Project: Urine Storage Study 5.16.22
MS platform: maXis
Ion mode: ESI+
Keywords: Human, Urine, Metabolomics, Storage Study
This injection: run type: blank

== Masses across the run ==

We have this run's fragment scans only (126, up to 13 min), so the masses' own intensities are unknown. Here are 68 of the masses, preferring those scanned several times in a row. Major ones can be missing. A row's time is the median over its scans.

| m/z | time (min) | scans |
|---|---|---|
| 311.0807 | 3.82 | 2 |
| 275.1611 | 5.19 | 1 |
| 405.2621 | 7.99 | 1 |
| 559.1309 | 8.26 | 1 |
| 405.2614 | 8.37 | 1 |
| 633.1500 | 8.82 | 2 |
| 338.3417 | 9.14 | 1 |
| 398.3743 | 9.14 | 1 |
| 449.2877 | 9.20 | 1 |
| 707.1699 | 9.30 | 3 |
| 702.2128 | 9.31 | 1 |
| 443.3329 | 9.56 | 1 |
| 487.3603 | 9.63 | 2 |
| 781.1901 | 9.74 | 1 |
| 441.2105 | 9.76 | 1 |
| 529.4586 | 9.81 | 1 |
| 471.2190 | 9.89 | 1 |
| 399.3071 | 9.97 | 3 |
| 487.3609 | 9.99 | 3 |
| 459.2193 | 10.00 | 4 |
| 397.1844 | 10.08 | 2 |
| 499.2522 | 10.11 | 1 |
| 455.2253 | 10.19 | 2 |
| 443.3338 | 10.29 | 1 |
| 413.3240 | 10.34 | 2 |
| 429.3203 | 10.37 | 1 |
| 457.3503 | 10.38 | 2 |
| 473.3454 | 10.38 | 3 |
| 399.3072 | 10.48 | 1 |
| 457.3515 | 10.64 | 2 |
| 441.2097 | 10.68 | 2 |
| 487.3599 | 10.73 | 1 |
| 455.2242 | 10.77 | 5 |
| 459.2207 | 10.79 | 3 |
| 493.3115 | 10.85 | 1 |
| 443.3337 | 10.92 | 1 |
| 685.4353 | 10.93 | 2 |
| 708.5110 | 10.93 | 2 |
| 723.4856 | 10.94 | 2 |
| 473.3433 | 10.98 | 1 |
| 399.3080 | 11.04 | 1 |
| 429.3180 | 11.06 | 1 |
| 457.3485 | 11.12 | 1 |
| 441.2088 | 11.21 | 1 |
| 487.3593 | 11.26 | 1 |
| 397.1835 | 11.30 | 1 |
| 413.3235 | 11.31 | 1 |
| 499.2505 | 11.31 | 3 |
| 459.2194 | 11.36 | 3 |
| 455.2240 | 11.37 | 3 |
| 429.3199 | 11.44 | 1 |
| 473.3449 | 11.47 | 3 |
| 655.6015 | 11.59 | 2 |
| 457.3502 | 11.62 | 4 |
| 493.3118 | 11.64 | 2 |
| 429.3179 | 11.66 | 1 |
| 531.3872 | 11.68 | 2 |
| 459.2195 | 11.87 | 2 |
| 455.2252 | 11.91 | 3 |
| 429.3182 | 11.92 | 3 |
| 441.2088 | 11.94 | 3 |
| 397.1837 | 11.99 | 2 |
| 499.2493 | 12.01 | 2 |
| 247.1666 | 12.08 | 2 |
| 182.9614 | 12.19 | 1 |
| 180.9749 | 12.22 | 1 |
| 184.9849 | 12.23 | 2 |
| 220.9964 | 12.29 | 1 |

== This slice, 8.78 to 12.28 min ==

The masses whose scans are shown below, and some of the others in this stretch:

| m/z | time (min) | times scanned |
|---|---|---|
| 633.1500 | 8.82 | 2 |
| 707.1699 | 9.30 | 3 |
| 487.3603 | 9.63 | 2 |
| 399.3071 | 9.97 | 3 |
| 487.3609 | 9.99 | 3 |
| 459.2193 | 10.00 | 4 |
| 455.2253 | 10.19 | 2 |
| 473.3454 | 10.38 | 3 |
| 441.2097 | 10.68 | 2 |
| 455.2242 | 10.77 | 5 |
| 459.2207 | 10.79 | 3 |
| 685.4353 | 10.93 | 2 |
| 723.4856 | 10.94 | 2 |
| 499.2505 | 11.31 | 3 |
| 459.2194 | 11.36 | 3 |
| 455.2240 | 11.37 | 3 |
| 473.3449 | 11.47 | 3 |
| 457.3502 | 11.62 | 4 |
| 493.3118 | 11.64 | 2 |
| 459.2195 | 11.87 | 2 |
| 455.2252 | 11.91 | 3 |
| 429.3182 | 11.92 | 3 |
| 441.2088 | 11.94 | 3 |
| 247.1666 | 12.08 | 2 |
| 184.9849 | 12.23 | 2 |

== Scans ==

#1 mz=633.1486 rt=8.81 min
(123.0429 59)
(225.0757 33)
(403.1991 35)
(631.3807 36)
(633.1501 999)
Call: Likely siloxane background ion. This scan alone may not settle the call. Estimated probability 0.93.

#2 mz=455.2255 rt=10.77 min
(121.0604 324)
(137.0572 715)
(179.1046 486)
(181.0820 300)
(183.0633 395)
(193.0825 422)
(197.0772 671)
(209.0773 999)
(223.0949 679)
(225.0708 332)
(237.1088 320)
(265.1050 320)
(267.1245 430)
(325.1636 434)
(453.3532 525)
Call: Tentative composition C24H31N4O5+. This scan alone may not settle the call. Estimated probability 0.62.
Peak formulas, by exact mass:
325.1636 C18H21N4O2+
267.1245 C15H15N4O+
265.1050 C14H17O5+
223.0949 C12H15O4+
193.0825 C6H13N2O5+
181.0820 C5H13N2O5+
121.0604 C3H9N2O3+

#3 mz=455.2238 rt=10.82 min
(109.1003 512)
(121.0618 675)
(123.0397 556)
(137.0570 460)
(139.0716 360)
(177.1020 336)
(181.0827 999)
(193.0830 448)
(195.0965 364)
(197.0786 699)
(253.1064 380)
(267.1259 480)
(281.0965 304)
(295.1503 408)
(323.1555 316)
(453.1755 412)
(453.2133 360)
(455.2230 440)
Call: Tentative composition C23H31N6O2S+. This scan alone may not settle the call. Estimated probability 0.66.
Peak formulas, by exact mass:
455.2230 C23H31N6O2S+ (precursor)
267.1259 C12H19N4OS+
253.1064 C14H13N4O+
195.0965 C7H11N6O+
193.0830 C7H9N6O+
181.0827 C6H9N6O+
177.1020 C10H13N2O+
109.1003 C8H13+

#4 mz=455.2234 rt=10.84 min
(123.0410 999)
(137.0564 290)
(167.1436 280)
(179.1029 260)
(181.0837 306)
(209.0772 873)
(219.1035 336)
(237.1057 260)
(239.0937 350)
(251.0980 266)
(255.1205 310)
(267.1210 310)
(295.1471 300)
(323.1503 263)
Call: Tentative composition C23H31N6O2S+. This scan alone may not settle the call. Estimated probability 0.69.
Peak formulas, by exact mass:
295.1471 C15H23N2O2S+
255.1205 C17H19S+
237.1057 C12H17N2OS+
181.0837 C6H9N6O+
179.1029 C7H11N6+
167.1436 C11H19O+

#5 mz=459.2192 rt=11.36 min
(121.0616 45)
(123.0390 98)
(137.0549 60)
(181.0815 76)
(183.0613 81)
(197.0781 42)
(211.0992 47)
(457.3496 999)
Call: Tentative composition C20H36NaO10+. This ion alone may not settle the call. Much of the strong signal is not assigned to this ion.

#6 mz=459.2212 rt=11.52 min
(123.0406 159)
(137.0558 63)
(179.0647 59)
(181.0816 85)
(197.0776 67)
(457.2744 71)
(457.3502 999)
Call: Tentative composition C20H36NaO10+. This ion alone may not settle the call. Much of the strong signal is not assigned to this ion.

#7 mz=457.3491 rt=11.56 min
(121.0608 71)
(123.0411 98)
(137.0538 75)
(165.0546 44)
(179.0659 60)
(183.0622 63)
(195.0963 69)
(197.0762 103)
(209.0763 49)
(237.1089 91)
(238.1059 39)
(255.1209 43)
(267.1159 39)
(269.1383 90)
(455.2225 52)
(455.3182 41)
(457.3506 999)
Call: Tentative composition C26H49O6+. This scan alone may not settle the call.

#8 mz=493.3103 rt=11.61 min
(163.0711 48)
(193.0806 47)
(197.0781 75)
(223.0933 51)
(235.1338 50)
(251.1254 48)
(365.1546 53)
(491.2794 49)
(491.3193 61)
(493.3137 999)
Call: Tentative composition C26H46NaO7+. This scan alone may not settle the call. Estimated probability 0.62.
Peak formulas, by exact mass:
493.3137 C26H46NaO7+ (precursor)
365.1546 C17H26NaO7+
235.1338 C14H19O3+
223.0933 C10H16NaO4+
163.0711 C8H12NaO2+

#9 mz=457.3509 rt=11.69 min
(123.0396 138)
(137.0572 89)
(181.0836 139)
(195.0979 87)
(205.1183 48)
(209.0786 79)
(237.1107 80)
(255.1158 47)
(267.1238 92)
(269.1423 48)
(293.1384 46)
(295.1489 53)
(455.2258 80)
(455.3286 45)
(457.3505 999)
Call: Tentative composition C26H49O6+. This scan alone may not settle the call.

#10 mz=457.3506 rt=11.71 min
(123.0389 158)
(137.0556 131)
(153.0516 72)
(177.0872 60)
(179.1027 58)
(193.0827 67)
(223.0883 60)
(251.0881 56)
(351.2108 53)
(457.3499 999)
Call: Tentative composition C26H49O6+. This scan alone may not settle the call.

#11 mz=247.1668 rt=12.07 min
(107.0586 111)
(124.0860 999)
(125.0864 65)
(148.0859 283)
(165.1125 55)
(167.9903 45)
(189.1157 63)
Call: Tentative composition C12H19N6+. Estimated probability 0.74.
Peak formulas, by exact mass:
165.1125 C8H13N4+
148.0859 C8H10N3+
124.0860 C6H10N3+
107.0586 C6H7N2+

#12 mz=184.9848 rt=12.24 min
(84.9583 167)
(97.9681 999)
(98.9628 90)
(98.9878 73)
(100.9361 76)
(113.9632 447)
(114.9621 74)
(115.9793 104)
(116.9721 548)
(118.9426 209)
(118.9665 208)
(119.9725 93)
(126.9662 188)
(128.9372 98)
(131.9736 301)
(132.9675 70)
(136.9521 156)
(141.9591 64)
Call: Likely inorganic or metal-containing ion. Estimated probability 0.80.

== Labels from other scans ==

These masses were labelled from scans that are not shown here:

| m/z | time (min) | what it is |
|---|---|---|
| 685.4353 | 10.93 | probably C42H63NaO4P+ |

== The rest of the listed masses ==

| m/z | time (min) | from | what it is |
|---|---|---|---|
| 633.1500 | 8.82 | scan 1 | probably a siloxane background ion |
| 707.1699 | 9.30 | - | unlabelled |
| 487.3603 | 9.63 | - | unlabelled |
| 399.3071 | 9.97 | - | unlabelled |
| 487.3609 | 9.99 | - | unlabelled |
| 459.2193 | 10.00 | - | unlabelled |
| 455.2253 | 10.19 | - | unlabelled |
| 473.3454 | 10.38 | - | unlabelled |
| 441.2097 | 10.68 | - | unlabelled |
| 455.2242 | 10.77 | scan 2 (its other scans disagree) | tentatively C24H31N4O5+ |
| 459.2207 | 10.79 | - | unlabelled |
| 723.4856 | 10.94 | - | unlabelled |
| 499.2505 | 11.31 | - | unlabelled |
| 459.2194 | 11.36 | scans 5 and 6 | tentatively C20H36NaO10+ (the spectrum may be mixed) |
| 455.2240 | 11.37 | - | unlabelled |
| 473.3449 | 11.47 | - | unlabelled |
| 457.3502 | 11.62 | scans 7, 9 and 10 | tentatively C26H49O6+ |
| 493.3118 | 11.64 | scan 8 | tentatively C26H46NaO7+ |
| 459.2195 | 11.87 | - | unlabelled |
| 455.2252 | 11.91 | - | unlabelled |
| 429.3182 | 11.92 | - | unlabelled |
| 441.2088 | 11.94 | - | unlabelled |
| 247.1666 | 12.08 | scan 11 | tentatively C12H19N6+ |
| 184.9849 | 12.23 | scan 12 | probably an inorganic or metal-containing ion |